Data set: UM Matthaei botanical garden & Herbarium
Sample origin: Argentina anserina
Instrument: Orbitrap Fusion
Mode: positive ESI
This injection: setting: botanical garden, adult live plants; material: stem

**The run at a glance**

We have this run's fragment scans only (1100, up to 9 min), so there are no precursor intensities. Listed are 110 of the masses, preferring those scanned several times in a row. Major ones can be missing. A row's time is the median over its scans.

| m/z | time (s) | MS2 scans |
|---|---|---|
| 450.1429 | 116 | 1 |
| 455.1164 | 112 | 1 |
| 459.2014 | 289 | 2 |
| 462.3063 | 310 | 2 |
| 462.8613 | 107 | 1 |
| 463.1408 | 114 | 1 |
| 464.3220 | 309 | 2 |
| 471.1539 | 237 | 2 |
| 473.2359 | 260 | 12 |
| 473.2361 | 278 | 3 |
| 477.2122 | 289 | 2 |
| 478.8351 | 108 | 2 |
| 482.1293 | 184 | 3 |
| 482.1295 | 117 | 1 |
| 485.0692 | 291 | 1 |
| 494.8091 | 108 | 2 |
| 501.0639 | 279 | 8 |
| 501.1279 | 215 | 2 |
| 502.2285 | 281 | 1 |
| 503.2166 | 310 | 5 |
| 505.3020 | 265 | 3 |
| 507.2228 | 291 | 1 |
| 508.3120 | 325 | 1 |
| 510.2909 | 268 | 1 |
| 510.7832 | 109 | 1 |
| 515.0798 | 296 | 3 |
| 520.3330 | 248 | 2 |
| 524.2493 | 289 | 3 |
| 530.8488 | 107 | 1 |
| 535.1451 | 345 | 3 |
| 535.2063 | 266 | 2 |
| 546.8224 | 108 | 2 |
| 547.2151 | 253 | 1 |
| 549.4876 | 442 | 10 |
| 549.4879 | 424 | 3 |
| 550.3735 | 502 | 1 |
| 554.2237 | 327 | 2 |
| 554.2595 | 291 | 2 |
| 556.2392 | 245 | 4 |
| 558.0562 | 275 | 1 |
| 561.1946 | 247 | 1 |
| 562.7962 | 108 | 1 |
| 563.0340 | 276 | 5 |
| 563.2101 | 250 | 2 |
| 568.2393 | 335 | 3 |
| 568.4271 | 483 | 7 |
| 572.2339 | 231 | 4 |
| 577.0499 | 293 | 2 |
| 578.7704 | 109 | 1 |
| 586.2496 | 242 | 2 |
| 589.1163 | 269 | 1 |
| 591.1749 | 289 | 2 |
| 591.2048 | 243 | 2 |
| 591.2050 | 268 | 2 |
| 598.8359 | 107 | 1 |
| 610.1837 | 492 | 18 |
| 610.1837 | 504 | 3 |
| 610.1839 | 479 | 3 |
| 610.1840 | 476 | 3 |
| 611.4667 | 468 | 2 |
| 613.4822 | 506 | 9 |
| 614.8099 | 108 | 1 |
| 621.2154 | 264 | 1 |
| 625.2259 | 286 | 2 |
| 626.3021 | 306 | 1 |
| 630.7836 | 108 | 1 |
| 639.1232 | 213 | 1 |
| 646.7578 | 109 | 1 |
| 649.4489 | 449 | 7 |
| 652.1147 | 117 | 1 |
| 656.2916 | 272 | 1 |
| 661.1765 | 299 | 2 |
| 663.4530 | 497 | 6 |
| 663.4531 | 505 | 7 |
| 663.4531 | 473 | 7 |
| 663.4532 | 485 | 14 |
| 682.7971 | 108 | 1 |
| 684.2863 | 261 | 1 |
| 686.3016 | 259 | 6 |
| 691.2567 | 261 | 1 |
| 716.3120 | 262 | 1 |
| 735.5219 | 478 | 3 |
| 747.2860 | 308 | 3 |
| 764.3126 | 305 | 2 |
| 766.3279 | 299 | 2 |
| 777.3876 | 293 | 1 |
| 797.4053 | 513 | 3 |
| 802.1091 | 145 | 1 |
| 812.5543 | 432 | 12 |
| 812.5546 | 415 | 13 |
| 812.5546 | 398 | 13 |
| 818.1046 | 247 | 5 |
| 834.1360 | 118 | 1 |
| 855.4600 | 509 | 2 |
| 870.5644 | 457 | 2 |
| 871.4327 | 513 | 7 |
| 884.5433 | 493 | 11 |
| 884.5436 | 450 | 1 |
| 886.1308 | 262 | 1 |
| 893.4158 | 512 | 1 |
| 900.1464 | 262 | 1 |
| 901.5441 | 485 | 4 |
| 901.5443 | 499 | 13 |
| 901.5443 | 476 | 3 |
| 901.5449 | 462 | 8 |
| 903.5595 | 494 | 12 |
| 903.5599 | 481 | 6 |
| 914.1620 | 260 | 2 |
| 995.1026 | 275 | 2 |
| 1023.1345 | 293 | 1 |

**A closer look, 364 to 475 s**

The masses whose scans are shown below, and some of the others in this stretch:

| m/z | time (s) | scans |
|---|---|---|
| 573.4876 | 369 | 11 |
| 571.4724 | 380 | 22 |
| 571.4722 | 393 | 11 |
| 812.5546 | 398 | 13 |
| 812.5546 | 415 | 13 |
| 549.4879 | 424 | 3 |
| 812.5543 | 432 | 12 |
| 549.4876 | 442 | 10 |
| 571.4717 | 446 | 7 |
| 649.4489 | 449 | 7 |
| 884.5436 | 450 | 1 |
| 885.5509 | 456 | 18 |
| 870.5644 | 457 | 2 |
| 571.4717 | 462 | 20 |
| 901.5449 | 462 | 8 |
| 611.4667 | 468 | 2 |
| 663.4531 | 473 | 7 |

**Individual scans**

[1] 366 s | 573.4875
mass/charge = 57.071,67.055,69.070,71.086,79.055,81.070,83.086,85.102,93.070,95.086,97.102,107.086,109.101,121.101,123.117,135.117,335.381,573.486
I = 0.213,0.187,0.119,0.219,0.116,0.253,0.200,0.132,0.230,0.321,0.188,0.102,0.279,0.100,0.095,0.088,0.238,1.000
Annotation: Best ion formula, uncertain: C37H65O4+.
Annotated peaks: m/z 57.071 C4H9+; m/z 67.055 C5H7+; m/z 69.070 C5H9+; m/z 71.086 C5H11+; m/z 79.055 C6H7+; m/z 81.070 C6H9+; m/z 83.086 C6H11+; m/z 85.102 C6H13+; m/z 93.070 C7H9+; m/z 95.086 C7H11+; m/z 97.102 C7H13+; m/z 107.086 C8H11+; m/z 109.101 C8H13+; m/z 121.101 C9H13+; m/z 123.117 C9H15+; m/z 135.117 C10H15+; m/z 573.486 C37H65O4+ precursor

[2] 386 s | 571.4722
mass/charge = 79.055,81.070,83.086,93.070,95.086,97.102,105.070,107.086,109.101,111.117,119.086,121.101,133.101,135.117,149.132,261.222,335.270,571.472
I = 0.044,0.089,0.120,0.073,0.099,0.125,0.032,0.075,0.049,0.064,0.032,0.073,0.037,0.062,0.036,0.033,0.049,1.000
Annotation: Best ion formula, uncertain: C37H63O4+.
Annotated peaks: m/z 79.055 C6H7+; m/z 81.070 C6H9+; m/z 83.086 C6H11+; m/z 93.070 C7H9+; m/z 95.086 C7H11+; m/z 97.102 C7H13+; m/z 105.070 C8H9+; m/z 107.086 C8H11+; m/z 109.101 C8H13+; m/z 111.117 C8H15+; m/z 119.086 C9H11+; m/z 121.101 C9H13+; m/z 133.101 C10H13+; m/z 135.117 C10H15+; m/z 149.132 C11H17+; m/z 261.222 C18H29O+; m/z 571.472 C37H63O4+ precursor

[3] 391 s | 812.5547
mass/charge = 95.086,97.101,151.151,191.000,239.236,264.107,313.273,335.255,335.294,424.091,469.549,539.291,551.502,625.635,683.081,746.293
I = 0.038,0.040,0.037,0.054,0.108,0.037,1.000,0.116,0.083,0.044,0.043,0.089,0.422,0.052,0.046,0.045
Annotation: [M+NH4]+ of SQDG 16:0_16:0, C41H78O12S (rule-based lipid annotation).
Annotated peaks: m/z 97.101 C7H13+; m/z 191.000 C6H7O5S+; m/z 239.236 C16H31O+; m/z 313.273 C19H37O3+; m/z 335.294 C22H39O2+; m/z 539.291 C25H47O10S+; m/z 551.502 C35H67O4+

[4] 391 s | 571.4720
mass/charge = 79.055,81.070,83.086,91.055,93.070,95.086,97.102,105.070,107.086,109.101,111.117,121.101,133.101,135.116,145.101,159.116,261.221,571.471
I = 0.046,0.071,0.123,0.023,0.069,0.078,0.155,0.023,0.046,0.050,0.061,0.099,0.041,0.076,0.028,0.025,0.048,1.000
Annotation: Composition C37H63O4+; not identified further.
Annotated peaks: m/z 79.055 C6H7+; m/z 81.070 C6H9+; m/z 83.086 C6H11+; m/z 91.055 C7H7+; m/z 93.070 C7H9+; m/z 95.086 C7H11+; m/z 97.102 C7H13+; m/z 105.070 C8H9+; m/z 107.086 C8H11+; m/z 109.101 C8H13+; m/z 111.117 C8H15+; m/z 121.101 C9H13+; m/z 133.101 C10H13+; m/z 135.116 C10H15+; m/z 145.101 C11H13+; m/z 159.116 C12H15+; m/z 261.221 C18H29O+; m/z 571.471 C37H63O4+ precursor

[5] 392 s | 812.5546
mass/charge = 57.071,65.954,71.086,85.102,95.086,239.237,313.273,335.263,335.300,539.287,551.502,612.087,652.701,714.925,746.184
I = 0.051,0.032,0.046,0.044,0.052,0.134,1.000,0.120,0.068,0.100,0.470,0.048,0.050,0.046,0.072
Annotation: [M+NH4]+ of SQDG 16:0_16:0, C41H78O12S (rule-based lipid annotation).
Annotated peaks: m/z 57.071 C4H9+; m/z 71.086 C5H11+; m/z 85.102 C6H13+; m/z 95.086 C7H11+; m/z 239.237 C16H31O+; m/z 313.273 C19H37O3+; m/z 335.263 C18H39O3S+; m/z 539.287 C25H47O10S+; m/z 551.502 C35H67O4+

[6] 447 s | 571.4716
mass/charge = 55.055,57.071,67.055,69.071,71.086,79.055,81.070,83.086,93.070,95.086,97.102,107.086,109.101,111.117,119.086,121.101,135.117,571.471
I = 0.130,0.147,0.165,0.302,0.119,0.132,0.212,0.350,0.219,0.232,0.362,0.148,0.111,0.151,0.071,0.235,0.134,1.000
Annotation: Best ion formula, uncertain: C37H63O4+.
Annotated peaks: m/z 55.055 C4H7+; m/z 57.071 C4H9+; m/z 67.055 C5H7+; m/z 69.071 C5H9+; m/z 71.086 C5H11+; m/z 79.055 C6H7+; m/z 81.070 C6H9+; m/z 83.086 C6H11+; m/z 93.070 C7H9+; m/z 95.086 C7H11+; m/z 97.102 C7H13+; m/z 107.086 C8H11+; m/z 109.101 C8H13+; m/z 111.117 C8H15+; m/z 119.086 C9H11+; m/z 121.101 C9H13+; m/z 135.117 C10H15+; m/z 571.471 C37H63O4+ precursor

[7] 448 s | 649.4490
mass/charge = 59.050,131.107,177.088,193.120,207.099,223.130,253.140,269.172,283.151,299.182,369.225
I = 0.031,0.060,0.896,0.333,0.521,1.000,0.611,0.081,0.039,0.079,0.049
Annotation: Candidate ion formulas, none certain: C32H66NaO11+ 0.10. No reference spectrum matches.

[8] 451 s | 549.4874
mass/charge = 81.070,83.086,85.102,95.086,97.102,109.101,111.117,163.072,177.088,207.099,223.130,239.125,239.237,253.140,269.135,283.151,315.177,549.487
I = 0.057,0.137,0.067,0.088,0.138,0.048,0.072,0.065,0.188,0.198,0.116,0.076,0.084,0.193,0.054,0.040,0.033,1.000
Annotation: Composition C35H65O4+; not identified further. This scan alone may not settle the call.

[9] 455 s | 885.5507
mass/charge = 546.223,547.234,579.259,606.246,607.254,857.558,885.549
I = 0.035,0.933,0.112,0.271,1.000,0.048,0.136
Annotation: [M+H]+ of C55H72N4O6; a weak lead is Pheophytin-b, C=Cc1c(C)c2cc3nc(c4c5[nH]c(cc6nc(cc1[nH]2)C(C=O)=C6CC)c(C)c5C(=O)C4C(=O)OC)C(CCC(=O)OCC=C(C)CCCC(C)CCCC(C)CCCC(C)C)C3C or something close to it.
Annotated peaks: m/z 547.234 C33H31N4O4+; m/z 579.259 C34H35N4O5+; m/z 606.246 C35H34N4O6+•; m/z 607.254 C35H35N4O6+; m/z 857.558 C54H73N4O5+ loss of CO; m/z 885.549 C55H73N4O6+ precursor

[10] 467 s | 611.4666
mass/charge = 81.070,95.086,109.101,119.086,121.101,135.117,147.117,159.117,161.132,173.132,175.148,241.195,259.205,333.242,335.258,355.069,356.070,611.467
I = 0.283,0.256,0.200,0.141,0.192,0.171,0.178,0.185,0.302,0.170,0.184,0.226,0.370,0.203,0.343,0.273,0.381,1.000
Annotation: Composition C39H63O5+; not identified further.
Annotated peaks: m/z 81.070 C6H9+; m/z 95.086 C7H11+; m/z 109.101 C8H13+; m/z 119.086 C9H11+; m/z 121.101 C9H13+; m/z 135.117 C10H15+; m/z 147.117 C11H15+; m/z 159.117 C12H15+; m/z 161.132 C12H17+; m/z 173.132 C13H17+; m/z 175.148 C13H19+; m/z 241.195 C18H25+; m/z 259.205 C18H27O+; m/z 333.242 C21H33O3+; m/z 335.258 C21H35O3+; m/z 611.467 C39H63O5+ precursor

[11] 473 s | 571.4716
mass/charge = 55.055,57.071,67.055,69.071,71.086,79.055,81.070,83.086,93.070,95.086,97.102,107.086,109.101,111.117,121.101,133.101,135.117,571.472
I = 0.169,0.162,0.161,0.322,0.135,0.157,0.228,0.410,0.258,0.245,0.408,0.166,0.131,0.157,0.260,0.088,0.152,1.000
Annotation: Best ion formula, uncertain: C37H63O4+.
Annotated peaks: m/z 55.055 C4H7+; m/z 57.071 C4H9+; m/z 67.055 C5H7+; m/z 69.071 C5H9+; m/z 71.086 C5H11+; m/z 79.055 C6H7+; m/z 81.070 C6H9+; m/z 83.086 C6H11+; m/z 93.070 C7H9+; m/z 95.086 C7H11+; m/z 97.102 C7H13+; m/z 107.086 C8H11+; m/z 109.101 C8H13+; m/z 111.117 C8H15+; m/z 121.101 C9H13+; m/z 133.101 C10H13+; m/z 135.117 C10H15+; m/z 571.472 C37H63O4+ precursor

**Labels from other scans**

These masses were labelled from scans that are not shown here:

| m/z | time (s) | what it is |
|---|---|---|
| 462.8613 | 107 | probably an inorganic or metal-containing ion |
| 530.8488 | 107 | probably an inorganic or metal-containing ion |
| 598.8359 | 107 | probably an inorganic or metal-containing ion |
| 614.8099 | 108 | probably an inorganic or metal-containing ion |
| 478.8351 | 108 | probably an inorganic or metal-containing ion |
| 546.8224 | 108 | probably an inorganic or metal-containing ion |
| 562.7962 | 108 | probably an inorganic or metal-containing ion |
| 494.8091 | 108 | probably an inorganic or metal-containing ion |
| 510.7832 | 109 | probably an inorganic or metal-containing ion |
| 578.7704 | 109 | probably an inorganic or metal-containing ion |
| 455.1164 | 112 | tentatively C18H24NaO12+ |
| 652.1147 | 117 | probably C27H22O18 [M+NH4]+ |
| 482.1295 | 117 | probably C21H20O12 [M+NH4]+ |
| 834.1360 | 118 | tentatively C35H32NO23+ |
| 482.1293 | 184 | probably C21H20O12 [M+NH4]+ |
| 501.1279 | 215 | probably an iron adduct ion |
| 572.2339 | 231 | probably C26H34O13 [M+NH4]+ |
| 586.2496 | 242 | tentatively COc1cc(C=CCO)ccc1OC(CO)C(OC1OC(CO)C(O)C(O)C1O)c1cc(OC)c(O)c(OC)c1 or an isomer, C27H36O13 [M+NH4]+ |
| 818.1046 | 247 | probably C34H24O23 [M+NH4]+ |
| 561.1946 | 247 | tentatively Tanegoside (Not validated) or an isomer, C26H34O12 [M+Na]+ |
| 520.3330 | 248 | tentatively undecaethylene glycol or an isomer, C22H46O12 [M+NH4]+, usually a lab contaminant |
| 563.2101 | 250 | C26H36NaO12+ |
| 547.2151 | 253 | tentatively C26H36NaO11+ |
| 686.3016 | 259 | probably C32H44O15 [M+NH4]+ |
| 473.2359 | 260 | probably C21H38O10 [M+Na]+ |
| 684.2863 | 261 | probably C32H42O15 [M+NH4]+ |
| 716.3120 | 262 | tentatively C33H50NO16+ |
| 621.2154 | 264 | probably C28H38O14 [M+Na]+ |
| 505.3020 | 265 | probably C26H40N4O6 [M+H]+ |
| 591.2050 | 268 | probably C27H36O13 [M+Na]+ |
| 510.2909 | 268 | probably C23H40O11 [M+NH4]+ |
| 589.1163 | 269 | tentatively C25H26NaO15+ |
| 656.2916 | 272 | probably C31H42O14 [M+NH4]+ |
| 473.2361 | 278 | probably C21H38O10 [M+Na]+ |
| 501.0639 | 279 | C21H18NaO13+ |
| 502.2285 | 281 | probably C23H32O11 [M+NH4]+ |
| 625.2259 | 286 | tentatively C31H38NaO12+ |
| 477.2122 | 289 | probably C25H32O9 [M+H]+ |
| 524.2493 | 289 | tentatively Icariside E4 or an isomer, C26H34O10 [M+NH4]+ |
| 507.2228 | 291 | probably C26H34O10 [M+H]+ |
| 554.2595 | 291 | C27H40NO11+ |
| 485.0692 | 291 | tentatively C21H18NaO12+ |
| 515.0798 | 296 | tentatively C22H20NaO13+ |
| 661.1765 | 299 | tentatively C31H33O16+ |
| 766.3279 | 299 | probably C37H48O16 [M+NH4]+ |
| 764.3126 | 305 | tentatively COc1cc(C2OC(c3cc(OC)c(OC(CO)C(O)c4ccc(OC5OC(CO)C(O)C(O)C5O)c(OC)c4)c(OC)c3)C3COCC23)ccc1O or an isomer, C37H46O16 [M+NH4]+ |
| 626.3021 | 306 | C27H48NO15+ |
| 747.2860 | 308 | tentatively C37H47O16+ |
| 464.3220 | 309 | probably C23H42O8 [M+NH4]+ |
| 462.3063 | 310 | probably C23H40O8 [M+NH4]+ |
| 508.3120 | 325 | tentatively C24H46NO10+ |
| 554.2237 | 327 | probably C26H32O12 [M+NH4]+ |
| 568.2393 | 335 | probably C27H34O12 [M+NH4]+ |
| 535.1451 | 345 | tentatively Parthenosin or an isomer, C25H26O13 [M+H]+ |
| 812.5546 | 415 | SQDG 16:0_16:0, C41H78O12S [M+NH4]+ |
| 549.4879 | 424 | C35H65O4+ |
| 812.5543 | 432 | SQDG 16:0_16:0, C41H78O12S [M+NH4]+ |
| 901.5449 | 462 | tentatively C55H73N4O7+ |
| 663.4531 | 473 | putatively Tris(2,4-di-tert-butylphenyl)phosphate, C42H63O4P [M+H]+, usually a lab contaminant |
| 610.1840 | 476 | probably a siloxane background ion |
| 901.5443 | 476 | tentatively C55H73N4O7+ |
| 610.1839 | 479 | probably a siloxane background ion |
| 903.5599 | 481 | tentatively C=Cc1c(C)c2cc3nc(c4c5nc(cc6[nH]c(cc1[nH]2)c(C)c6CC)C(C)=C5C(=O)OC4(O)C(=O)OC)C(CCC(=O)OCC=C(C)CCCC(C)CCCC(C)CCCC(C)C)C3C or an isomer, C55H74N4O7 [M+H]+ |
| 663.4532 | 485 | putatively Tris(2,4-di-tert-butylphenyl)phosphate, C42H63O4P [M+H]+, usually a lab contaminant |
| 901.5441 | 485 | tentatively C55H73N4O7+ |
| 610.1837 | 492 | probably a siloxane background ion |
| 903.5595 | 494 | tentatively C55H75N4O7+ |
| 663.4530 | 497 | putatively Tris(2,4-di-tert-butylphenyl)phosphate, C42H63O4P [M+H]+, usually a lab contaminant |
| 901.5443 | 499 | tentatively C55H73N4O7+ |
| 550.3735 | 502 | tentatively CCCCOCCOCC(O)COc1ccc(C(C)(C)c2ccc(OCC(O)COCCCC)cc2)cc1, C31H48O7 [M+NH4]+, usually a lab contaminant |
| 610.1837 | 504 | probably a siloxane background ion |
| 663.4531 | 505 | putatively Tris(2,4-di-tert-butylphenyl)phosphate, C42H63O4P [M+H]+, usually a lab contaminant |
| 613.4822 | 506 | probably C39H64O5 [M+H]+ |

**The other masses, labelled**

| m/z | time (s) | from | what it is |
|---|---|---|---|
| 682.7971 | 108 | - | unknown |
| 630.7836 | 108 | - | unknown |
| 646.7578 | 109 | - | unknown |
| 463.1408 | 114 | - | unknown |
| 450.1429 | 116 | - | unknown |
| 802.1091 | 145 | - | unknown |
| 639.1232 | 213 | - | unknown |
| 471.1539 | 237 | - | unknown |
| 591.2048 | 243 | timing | probably [M+Na]+ of the molecule that gives 586.2496 (C27H36O13) |
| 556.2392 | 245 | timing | probably [M+NH4]+ of the molecule that gives 561.1946 (tentatively Tanegoside (Not validated) or an isomer) |
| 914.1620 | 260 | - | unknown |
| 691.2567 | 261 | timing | probably [M+Na]+ of the molecule that gives 686.3016 (C32H44O15) |
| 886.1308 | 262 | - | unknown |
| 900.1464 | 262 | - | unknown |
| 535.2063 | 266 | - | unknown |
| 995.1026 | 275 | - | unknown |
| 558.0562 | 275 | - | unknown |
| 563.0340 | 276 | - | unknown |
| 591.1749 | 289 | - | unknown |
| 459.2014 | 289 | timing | probably [M+H-H2O]+ of the molecule that gives 477.2122 (C25H32O9) |
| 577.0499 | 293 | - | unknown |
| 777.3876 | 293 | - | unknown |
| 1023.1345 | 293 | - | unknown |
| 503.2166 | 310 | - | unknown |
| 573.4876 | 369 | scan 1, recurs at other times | tentatively C37H65O4+ (perhaps background, or a peak's tail) |
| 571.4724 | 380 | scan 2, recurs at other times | tentatively C37H63O4+ (perhaps background, or a peak's tail) |
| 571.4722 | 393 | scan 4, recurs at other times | C37H63O4+ (perhaps background, or a peak's tail) |
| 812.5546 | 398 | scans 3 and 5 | SQDG 16:0_16:0, C41H78O12S [M+NH4]+ |
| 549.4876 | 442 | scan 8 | probably C35H65O4+ |
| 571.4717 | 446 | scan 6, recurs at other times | tentatively C37H63O4+ (perhaps background, or a peak's tail) |
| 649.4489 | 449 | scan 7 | unknown |
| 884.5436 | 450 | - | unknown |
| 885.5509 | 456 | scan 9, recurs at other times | tentatively Pheophytin-b or an isomer, C55H72N4O6 [M+H]+ (perhaps background, or a peak's tail) |
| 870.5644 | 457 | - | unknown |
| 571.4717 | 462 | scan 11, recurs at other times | tentatively C37H63O4+ (perhaps background, or a peak's tail) |
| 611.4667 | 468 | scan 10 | C39H63O5+ |
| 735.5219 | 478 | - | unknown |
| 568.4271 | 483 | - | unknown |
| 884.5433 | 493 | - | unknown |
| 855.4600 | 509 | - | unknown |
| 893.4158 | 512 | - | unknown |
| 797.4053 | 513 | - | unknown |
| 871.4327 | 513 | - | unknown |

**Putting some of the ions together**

- At 242 s, 2 masses probably come from one molecule, tentatively COc1cc(C=CCO)ccc1OC(CO)C(OC1OC(CO)C(O)C(O)C1O)c1cc(OC)c(O)c(OC)c1 or an isomer (C27H36O13): 586.2496 [M+NH4]+ and 591.2048 [M+Na]+.
- At 247 s, 2 masses probably come from one molecule, tentatively Tanegoside (Not validated) or an isomer (C26H34O12): 561.1946 [M+Na]+ and 556.2392 [M+NH4]+.
- At 259 s, 2 masses probably come from one molecule, C32H44O15: 686.3016 [M+NH4]+ and 691.2567 [M+Na]+.
- At 289 s, 2 masses probably come from one molecule, C25H32O9: 477.2122 [M+H]+ and 459.2014 [M+H-H2O]+.